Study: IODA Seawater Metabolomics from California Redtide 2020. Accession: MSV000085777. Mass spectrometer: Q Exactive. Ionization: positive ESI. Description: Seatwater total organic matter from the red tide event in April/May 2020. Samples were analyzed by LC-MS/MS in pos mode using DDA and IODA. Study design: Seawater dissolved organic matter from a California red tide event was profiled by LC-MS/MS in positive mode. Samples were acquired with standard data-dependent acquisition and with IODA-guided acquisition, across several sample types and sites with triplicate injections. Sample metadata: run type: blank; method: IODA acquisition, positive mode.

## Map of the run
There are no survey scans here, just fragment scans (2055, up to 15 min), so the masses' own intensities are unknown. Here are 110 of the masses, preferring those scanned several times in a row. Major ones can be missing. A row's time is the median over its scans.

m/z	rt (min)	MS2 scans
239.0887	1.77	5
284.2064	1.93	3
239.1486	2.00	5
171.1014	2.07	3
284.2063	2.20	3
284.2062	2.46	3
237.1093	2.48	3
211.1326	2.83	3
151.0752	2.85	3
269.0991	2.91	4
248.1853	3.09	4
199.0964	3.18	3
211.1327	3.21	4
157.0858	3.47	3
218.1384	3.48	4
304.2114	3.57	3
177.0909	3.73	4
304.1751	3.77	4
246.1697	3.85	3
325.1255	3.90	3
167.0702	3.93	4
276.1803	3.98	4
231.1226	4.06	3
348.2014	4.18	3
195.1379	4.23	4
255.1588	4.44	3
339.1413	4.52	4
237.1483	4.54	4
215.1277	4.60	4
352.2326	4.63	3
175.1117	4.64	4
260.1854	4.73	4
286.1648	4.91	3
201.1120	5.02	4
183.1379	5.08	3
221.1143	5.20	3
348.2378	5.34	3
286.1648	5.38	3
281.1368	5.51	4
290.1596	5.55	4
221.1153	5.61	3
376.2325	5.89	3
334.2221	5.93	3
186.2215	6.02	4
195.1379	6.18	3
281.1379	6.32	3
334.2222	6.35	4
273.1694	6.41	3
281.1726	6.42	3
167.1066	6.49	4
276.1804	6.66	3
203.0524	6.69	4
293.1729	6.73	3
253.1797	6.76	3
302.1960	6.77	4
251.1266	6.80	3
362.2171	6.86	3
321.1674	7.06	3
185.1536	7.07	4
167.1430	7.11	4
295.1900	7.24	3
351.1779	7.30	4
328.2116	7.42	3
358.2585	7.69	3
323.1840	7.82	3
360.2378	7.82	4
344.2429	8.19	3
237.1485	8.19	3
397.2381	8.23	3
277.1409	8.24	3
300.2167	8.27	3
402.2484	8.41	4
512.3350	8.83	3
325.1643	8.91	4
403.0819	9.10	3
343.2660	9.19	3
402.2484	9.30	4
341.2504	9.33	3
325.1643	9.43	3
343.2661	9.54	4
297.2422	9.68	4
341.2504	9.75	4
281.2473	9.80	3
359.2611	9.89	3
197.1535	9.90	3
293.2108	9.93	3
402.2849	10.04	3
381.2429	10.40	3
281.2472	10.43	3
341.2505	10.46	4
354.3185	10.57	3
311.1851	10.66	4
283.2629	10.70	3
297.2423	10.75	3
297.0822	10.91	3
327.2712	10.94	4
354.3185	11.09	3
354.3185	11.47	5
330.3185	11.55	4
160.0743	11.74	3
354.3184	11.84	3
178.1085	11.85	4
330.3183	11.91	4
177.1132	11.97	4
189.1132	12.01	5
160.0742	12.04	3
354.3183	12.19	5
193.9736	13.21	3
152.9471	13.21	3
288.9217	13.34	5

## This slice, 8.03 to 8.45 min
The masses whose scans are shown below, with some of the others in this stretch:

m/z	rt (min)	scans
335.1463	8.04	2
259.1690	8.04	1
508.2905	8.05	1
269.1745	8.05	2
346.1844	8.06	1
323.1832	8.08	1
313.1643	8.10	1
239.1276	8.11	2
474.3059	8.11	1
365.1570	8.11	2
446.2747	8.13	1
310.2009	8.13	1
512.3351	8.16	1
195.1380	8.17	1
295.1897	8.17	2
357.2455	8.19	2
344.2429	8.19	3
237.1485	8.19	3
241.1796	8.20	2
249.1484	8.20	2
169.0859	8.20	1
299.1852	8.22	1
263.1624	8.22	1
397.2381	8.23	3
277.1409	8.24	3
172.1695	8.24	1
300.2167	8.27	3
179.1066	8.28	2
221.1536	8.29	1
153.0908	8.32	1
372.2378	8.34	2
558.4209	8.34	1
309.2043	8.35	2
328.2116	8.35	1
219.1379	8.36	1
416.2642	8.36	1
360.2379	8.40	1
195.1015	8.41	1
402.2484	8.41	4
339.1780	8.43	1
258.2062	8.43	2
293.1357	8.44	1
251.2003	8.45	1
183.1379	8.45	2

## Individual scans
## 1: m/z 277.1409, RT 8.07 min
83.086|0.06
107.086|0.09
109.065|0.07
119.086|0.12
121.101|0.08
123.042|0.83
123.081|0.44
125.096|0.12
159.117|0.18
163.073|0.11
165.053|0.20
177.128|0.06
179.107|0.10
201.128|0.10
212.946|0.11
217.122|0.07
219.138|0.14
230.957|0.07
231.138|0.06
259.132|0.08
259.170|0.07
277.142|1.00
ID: Ion C14H22NaO4+, likely [M+Na]+ of C14H22O4; structure open.
Annotated peaks: m/z 277.142 precursor; m/z 259.132 C14H20NaO3+ (H2O lost); m/z 217.122 C12H18NaO2+ (C2H4O2 lost); m/z 201.128 C14H17O+; m/z 179.107 C11H15O2+ (C3H7NaO2 lost); m/z 177.128 C12H17O+; m/z 165.053 C7H10NaO3+; m/z 163.073 C8H12NaO2+; m/z 159.117 C12H15+; m/z 125.096 C8H13O+; m/z 123.042 C5H8NaO2+; m/z 119.086 C9H11+; m/z 109.065 C7H9O+; m/z 107.086 C8H11+; m/z 83.086 C6H11+

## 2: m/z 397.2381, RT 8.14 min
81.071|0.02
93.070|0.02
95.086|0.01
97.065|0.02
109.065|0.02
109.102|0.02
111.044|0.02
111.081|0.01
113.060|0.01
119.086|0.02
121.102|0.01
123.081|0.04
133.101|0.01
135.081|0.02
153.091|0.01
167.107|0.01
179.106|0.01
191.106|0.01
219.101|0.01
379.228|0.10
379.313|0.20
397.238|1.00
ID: Fragments with one fitting formula: 119.086 C9H11+, 113.060 C6H9O2+, 111.081 C7H11O+, 111.044 C6H7O2+, 109.102 C8H13+, 109.065 C7H9O+, 97.065 C6H9O+, 95.086 C7H11+, 93.070 C7H9+, 81.071 C6H9+.

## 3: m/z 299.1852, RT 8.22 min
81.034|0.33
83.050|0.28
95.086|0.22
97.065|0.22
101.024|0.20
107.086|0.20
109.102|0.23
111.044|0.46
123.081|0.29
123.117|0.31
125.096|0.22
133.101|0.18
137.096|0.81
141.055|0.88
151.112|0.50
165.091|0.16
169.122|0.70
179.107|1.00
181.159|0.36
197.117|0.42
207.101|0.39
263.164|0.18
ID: Ion C16H27O5+, likely [M+H]+ of C16H26O5; structure open.
Annotated peaks: m/z 263.164 C16H23O3+ (2 H2O lost); m/z 197.117 C11H17O3+; m/z 181.159 C12H21O+; m/z 179.107 C11H15O2+; m/z 169.122 C10H17O2+; m/z 165.091 C10H13O2+; m/z 151.112 C10H15O+; m/z 141.055 C7H9O3+; m/z 125.096 C8H13O+; m/z 123.117 C9H15+; m/z 111.044 C6H7O2+; m/z 109.102 C8H13+; m/z 107.086 C8H11+; m/z 101.024 C4H5O3+; m/z 97.065 C6H9O+; m/z 95.086 C7H11+; m/z 83.050 C5H7O+; m/z 81.034 C5H5O+

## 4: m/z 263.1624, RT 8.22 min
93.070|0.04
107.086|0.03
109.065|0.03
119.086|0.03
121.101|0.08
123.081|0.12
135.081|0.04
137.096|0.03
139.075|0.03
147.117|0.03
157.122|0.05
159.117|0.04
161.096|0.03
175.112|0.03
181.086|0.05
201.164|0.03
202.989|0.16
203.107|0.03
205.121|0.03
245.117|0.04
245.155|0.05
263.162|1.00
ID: Ion C14H24NaO3+, likely [M+Na]+ of C14H24O3; structure open. This ion alone may not settle the call.
Annotated peaks: m/z 263.162 precursor; m/z 205.121 C11H18NaO2+ (C3H6O lost); m/z 175.112 C12H15O+; m/z 161.096 C11H13O+; m/z 159.117 C12H15+; m/z 157.122 C9H17O2+; m/z 147.117 C11H15+; m/z 139.075 C8H11O2+; m/z 119.086 C9H11+; m/z 109.065 C7H9O+; m/z 107.086 C8H11+; m/z 93.070 C7H9+

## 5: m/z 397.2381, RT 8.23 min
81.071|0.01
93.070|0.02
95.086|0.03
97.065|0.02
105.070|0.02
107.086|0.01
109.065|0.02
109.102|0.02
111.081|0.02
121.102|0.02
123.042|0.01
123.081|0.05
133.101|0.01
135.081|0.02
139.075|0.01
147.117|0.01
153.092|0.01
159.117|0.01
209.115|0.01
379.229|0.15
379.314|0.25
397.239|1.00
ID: Precursor loses H2O to 379.229. Fragments with one fitting formula: 159.117 C12H15+, 153.092 C9H13O2+, 147.117 C11H15+, 111.081 C7H11O+, 109.102 C8H13+, 109.065 C7H9O+, 107.086 C8H11+, 105.070 C8H9+, 97.065 C6H9O+, 95.086 C7H11+, 93.070 C7H9+, 81.071 C6H9+.

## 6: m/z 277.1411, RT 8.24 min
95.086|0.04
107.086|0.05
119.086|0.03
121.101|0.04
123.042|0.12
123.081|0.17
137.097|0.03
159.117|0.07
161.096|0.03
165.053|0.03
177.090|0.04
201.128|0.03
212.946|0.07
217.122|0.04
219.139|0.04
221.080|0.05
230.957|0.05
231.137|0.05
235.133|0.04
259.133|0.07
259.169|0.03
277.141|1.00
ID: Ion C14H22NaO4+, likely [M+Na]+ of C14H22O4; structure open.
Annotated peaks: m/z 277.141 precursor; m/z 235.133 C14H19O3+; m/z 221.080 C10H14NaO4+ (C4H8 lost); m/z 219.139 C14H19O2+; m/z 217.122 C12H18NaO2+ (C2H4O2 lost); m/z 201.128 C14H17O+; m/z 177.090 C9H14NaO2+; m/z 165.053 C7H10NaO3+; m/z 161.096 C11H13O+; m/z 159.117 C12H15+; m/z 123.042 C5H8NaO2+; m/z 119.086 C9H11+; m/z 107.086 C8H11+; m/z 95.086 C7H11+

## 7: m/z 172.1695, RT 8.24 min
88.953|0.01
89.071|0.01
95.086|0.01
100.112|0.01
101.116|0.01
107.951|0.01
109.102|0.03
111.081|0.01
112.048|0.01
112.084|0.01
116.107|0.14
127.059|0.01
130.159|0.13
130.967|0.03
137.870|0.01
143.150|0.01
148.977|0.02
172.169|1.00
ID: Ion C10H22NO+, likely [M+H]+ of C10H21NO; structure open.
Candidates for C10H21NO [M+H]+, with the chance of each: N,N-Dibutylacetamide, CCCCN(CCCC)C(C)=O 0.12; something else 0.88
Annotated peaks: m/z 172.169 precursor; m/z 130.159 C8H20N+ (C2H2O lost); m/z 116.107 C6H14NO+ (C4H8 lost); m/z 109.102 C8H13+; m/z 100.112 C6H14N+ (C4H8O lost); m/z 95.086 C7H11+

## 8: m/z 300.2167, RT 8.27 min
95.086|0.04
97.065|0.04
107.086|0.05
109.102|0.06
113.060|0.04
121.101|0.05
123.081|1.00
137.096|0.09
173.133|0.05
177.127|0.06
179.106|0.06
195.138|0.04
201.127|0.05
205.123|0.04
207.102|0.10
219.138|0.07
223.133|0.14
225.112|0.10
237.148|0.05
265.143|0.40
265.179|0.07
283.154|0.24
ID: Ion C16H30NO4+, likely [M+NH4]+ of C16H26O4; structure open.
Annotated peaks: m/z 237.148 C14H21O3+; m/z 223.133 C13H19O3+; m/z 219.138 C14H19O2+; m/z 201.127 C14H17O+; m/z 195.138 C12H19O2+; m/z 173.133 C13H17+; m/z 113.060 C6H9O2+; m/z 109.102 C8H13+; m/z 107.086 C8H11+; m/z 95.086 C7H11+

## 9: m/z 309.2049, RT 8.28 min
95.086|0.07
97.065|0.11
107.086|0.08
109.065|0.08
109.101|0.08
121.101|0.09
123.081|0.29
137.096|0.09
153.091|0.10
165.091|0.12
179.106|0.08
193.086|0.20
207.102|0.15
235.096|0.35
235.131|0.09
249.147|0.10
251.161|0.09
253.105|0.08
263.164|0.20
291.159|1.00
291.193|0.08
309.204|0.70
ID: Precursor loses C2H6O to 263.164. Fragments with one fitting formula: 109.101 C8H13+, 109.065 C7H9O+, 107.086 C8H11+, 97.065 C6H9O+, 95.086 C7H11+.

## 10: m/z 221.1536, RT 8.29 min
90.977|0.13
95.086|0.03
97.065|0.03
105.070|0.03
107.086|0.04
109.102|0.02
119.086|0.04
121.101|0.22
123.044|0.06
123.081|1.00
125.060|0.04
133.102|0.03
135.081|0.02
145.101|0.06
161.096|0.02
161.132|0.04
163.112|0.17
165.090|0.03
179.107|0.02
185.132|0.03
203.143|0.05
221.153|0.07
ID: Ion formula C14H21O2+; adduct and structure open.
Annotated peaks: m/z 221.153 precursor; m/z 203.143 C14H19O+ (H2O lost); m/z 163.112 C11H15O+ (C3H6O lost); m/z 161.132 C12H17+ (C2H4O2 lost); m/z 145.101 C11H13+ (C3H8O2 lost); m/z 125.060 C7H9O2+ (C7H12 lost); m/z 123.044 C7H7O2+ (C7H14 lost)

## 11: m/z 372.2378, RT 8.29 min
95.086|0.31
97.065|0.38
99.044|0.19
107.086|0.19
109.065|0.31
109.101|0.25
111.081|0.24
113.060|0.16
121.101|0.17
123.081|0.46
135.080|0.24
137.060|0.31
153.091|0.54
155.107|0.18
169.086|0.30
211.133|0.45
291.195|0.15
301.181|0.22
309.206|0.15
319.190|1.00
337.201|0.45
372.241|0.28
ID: Ion C19H34NO6+, likely [M+NH4]+ of C19H30O6; structure open.
Annotated peaks: m/z 372.241 precursor; m/z 337.201 C19H29O5+ (H2O + NH3 lost); m/z 309.206 C18H29O4+ (CH5NO2 lost); m/z 301.181 C19H25O3+; m/z 169.086 C9H13O3+; m/z 155.107 C9H15O2+; m/z 153.091 C9H13O2+; m/z 137.060 C8H9O2+; m/z 113.060 C6H9O2+; m/z 111.081 C7H11O+; m/z 109.101 C8H13+; m/z 109.065 C7H9O+; m/z 107.086 C8H11+; m/z 99.044 C5H7O2+; m/z 97.065 C6H9O+; m/z 95.086 C7H11+

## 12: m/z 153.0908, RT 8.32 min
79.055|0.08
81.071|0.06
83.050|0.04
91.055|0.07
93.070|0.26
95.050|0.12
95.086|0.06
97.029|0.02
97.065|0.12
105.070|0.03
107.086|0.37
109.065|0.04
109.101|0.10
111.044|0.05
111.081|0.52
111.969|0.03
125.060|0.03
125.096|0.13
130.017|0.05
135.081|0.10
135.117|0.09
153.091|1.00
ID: Ion formula C9H13O2+; adduct and structure open.
Annotated peaks: m/z 153.091 precursor; m/z 125.096 C8H13O+ (CO lost); m/z 125.060 C7H9O2+ (C2H4 lost); m/z 111.081 C7H11O+ (C2H2O lost); m/z 111.044 C6H7O2+ (C3H6 lost); m/z 109.101 C8H13+ (CO2 lost); m/z 109.065 C7H9O+ (C2H4O lost); m/z 107.086 C8H11+ (CH2O2 lost); m/z 105.070 C8H9+ (CH4O2 lost); m/z 97.065 C6H9O+ (C3H4O lost); m/z 95.086 C7H11+ (C2H2O2 lost); m/z 95.050 C6H7O+ (C3H6O lost); m/z 93.070 C7H9+ (C2H4O2 lost); m/z 91.055 C7H7+ (C2H6O2 lost); m/z 83.050 C5H7O+ (C4H6O lost); m/z 81.071 C6H9+ (C3H4O2 lost); m/z 79.055 C6H7+ (C3H6O2 lost)

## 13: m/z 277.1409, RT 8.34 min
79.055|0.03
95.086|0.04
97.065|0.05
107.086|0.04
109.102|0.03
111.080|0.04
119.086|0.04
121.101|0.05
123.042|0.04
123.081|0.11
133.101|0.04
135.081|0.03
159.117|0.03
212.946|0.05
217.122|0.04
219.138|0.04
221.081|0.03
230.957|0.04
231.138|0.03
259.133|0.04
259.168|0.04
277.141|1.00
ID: Ion C14H22NaO4+, likely [M+Na]+ of C14H22O4; structure open. A better scan would help confirm this.
Annotated peaks: m/z 277.141 precursor; m/z 219.138 C14H19O2+; m/z 217.122 C14H17O2+; m/z 159.117 C12H15+; m/z 123.042 C5H8NaO2+; m/z 119.086 C9H11+; m/z 111.080 C7H11O+; m/z 109.102 C8H13+; m/z 107.086 C8H11+; m/z 97.065 C6H9O+; m/z 95.086 C7H11+; m/z 79.055 C6H7+

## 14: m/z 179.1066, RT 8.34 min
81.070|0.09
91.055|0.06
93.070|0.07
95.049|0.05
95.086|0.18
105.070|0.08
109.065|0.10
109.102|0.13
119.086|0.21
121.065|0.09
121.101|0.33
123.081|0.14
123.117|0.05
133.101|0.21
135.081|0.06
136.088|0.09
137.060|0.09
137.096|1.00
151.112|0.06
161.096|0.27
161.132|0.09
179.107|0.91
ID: Ion formula C11H15O2+; adduct and structure open. Class: Organooxygen compounds. Possibly formed in the source.
Annotated peaks: m/z 179.107 precursor; m/z 161.096 C11H13O+ (H2O lost); m/z 151.112 C10H15O+ (CO lost); m/z 137.060 C8H9O2+ (C3H6 lost); m/z 123.117 C9H15+ (C2O2 lost); m/z 121.065 C8H9O+ (C3H6O lost); m/z 119.086 C9H11+ (C2H4O2 lost); m/z 109.102 C8H13+ (C3H2O2 lost); m/z 109.065 C7H9O+ (C4H6O lost); m/z 105.070 C8H9+ (C3H6O2 lost); m/z 95.086 C7H11+ (C4H4O2 lost); m/z 95.049 C6H7O+ (C5H8O lost); m/z 93.070 C7H9+ (C4H6O2 lost); m/z 91.055 C7H7+ (C4H8O2 lost); m/z 81.070 C6H9+ (C5H6O2 lost)

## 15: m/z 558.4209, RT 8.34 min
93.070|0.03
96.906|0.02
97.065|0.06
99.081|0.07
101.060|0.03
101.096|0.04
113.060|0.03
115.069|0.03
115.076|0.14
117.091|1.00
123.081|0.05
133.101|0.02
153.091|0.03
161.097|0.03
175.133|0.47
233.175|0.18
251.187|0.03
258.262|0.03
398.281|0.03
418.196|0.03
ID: Tentatively PPG (9), CC(O)COC(C)COC(C)COC(C)COC(C)COC(C)COC(C)COC(C)COC(C)CO (C27H56O10, [M+NH4]+). Class: Organooxygen compounds.
Candidates for C27H56O10 [M+NH4]+, with the chance of each: PPG (9), CC(O)COC(C)COC(C)COC(C)COC(C)COC(C)COC(C)COC(C)COC(C)CO 0.66; something else 0.34
Annotated peaks: m/z 233.175 C12H25O4+; m/z 175.133 C9H19O3+; m/z 117.091 C6H13O2+; m/z 115.076 C6H11O2+; m/z 99.081 C6H11O+; m/z 97.065 C6H9O+

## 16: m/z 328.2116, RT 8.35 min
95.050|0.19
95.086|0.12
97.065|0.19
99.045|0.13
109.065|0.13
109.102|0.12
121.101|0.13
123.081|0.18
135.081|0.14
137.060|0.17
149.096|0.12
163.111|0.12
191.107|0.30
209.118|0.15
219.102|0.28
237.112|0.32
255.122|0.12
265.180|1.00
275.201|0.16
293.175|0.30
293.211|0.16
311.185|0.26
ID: Ion C17H30NO5+, likely [M+NH4]+ of C17H26O5; structure open.
Annotated peaks: m/z 311.185 C17H27O5+ (NH3 lost); m/z 293.175 C17H25O4+ (H2O + NH3 lost); m/z 265.180 C16H25O3+ (CH5NO2 lost); m/z 209.118 C12H17O3+; m/z 163.111 C11H15O+; m/z 149.096 C10H13O+; m/z 137.060 C8H9O2+; m/z 109.102 C8H13+; m/z 109.065 C7H9O+; m/z 99.045 C5H7O2+; m/z 97.065 C6H9O+; m/z 95.086 C7H11+; m/z 95.050 C6H7O+

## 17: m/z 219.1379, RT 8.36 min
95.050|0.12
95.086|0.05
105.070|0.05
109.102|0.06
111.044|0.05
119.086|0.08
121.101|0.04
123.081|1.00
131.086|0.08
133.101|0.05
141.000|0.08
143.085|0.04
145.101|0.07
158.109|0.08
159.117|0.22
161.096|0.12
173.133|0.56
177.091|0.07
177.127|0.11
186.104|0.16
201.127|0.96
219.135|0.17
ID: Ion formula C14H19O2+; adduct and structure open.
Annotated peaks: m/z 201.127 C14H17O+ (H2O lost); m/z 186.104 C13H14O+•; m/z 177.127 C12H17O+ (C2H2O lost); m/z 177.091 C11H13O2+ (C3H6 lost); m/z 173.133 C13H17+ (CH2O2 lost); m/z 161.096 C11H13O+ (C3H6O lost); m/z 159.117 C12H15+ (C2H4O2 lost); m/z 145.101 C11H13+ (C3H6O2 lost); m/z 131.086 C10H11+ (C4H8O2 lost); m/z 119.086 C9H11+; m/z 111.044 C6H7O2+; m/z 109.102 C8H13+; m/z 105.070 C8H9+; m/z 95.086 C7H11+; m/z 95.050 C6H7O+

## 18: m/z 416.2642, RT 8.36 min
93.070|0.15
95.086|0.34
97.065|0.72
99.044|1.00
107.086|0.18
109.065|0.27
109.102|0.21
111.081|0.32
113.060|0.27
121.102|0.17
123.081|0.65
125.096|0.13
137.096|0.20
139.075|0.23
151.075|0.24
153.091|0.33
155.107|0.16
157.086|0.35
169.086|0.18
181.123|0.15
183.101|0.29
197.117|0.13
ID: Ion C21H38NO7+, likely [M+NH4]+ of C21H34O7; structure open.
Annotated peaks: m/z 197.117 C11H17O3+; m/z 183.101 C10H15O3+; m/z 181.123 C11H17O2+; m/z 169.086 C9H13O3+; m/z 157.086 C8H13O3+; m/z 155.107 C9H15O2+; m/z 153.091 C9H13O2+; m/z 139.075 C8H11O2+; m/z 125.096 C8H13O+; m/z 113.060 C6H9O2+; m/z 111.081 C7H11O+; m/z 109.102 C8H13+; m/z 109.065 C7H9O+; m/z 107.086 C8H11+; m/z 99.044 C5H7O2+; m/z 97.065 C6H9O+; m/z 95.086 C7H11+; m/z 93.070 C7H9+

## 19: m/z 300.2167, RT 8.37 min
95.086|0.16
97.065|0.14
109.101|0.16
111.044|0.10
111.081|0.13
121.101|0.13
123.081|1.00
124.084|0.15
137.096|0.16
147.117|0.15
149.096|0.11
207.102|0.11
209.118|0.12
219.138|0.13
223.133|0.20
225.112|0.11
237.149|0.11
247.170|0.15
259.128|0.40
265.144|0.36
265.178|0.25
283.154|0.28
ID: Ion C16H30NO4+, likely [M+NH4]+ of C16H26O4; structure open.
Annotated peaks: m/z 247.170 C16H23O2+ (2 H2O + NH3 lost); m/z 237.149 C14H21O3+; m/z 223.133 C13H19O3+; m/z 219.138 C14H19O2+; m/z 149.096 C10H13O+; m/z 147.117 C11H15+; m/z 111.081 C7H11O+; m/z 111.044 C6H7O2+; m/z 109.101 C8H13+; m/z 97.065 C6H9O+; m/z 95.086 C7H11+

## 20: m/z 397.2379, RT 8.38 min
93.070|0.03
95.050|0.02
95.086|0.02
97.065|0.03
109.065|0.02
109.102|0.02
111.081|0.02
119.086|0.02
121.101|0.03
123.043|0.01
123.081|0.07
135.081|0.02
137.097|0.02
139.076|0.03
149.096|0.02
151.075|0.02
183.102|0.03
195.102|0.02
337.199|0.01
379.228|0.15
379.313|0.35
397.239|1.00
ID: Precursor loses H2O to 379.228. Fragments with one fitting formula: 119.086 C9H11+, 111.081 C7H11O+, 97.065 C6H9O+, 95.086 C7H11+, 93.070 C7H9+.

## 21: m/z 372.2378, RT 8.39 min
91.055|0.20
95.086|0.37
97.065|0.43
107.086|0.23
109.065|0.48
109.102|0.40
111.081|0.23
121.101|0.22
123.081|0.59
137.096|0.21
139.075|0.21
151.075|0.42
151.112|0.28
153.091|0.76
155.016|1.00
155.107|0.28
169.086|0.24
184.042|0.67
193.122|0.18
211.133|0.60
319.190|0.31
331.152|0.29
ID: Ion C19H34NO6+, likely [M+NH4]+ of C19H30O6; structure open.
Annotated peaks: m/z 319.190 C19H27O4+ (2 H2O + NH3 lost); m/z 211.133 C12H19O3+; m/z 193.122 C12H17O2+; m/z 169.086 C9H13O3+; m/z 155.107 C9H15O2+; m/z 153.091 C9H13O2+; m/z 151.112 C10H15O+; m/z 151.075 C9H11O2+; m/z 139.075 C8H11O2+; m/z 111.081 C7H11O+; m/z 109.102 C8H13+; m/z 109.065 C7H9O+; m/z 107.086 C8H11+; m/z 97.065 C6H9O+; m/z 95.086 C7H11+; m/z 91.055 C7H7+

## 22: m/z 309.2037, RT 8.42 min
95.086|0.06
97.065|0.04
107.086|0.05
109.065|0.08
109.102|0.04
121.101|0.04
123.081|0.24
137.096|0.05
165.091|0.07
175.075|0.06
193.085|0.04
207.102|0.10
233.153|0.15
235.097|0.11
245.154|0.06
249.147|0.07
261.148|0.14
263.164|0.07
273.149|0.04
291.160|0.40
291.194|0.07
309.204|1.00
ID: Tentative composition C16H30NaO4+.

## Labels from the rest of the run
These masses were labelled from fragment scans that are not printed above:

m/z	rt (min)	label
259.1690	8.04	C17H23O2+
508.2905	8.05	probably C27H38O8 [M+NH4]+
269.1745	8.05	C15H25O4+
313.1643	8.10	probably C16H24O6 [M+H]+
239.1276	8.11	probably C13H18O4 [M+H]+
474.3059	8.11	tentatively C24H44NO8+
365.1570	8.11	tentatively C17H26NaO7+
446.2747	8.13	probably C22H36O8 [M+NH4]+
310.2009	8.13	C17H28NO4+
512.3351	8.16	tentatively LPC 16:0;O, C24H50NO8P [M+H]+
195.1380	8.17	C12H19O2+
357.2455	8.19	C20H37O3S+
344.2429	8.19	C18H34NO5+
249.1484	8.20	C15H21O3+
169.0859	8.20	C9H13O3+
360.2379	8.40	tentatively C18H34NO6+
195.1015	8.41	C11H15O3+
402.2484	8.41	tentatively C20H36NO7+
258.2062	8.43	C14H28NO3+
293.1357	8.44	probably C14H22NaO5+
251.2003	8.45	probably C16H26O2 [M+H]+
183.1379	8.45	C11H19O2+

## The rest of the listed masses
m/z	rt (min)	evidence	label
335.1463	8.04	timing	probably [M+Na]+ of the molecule that gives 313.1643 (C16H24O6)
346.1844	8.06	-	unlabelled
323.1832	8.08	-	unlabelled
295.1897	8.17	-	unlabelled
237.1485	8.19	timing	probably [M+H-H2O]+ of the molecule that gives 277.1409 (C14H22O4)
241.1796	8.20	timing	probably [M+H]+ of the molecule that gives 263.1624 (C14H24O3)
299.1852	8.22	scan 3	probably C16H26O5 [M+H]+
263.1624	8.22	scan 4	probably C14H24O3 [M+Na]+
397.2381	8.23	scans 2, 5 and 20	unlabelled
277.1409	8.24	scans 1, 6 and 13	probably C14H22O4 [M+Na]+
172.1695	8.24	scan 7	probably C10H21NO [M+H]+
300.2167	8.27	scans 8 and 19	probably C16H26O4 [M+NH4]+
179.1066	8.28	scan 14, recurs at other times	C11H15O2+ (perhaps background, or a peak's tail)
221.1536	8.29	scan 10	C14H21O2+
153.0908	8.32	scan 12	C9H13O2+
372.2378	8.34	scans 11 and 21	probably C19H30O6 [M+NH4]+
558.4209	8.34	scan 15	tentatively PPG (9), C27H56O10 [M+NH4]+, usually a lab contaminant
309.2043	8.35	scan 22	tentatively C16H30NaO4+
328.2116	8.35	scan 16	probably C17H26O5 [M+NH4]+
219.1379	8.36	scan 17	C14H19O2+
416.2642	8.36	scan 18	probably C21H34O7 [M+NH4]+
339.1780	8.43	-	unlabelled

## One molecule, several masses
- At 8.10 min, 2 masses probably come from one molecule, C16H24O6: 313.1643 [M+H]+ and 335.1463 [M+Na]+.
- At 8.22 min, 2 masses probably come from one molecule, C14H24O3: 263.1624 [M+Na]+ and 241.1796 [M+H]+.
- At 8.24 min, 2 masses probably come from one molecule, C14H22O4: 277.1409 [M+Na]+ and 237.1485 [M+H-H2O]+.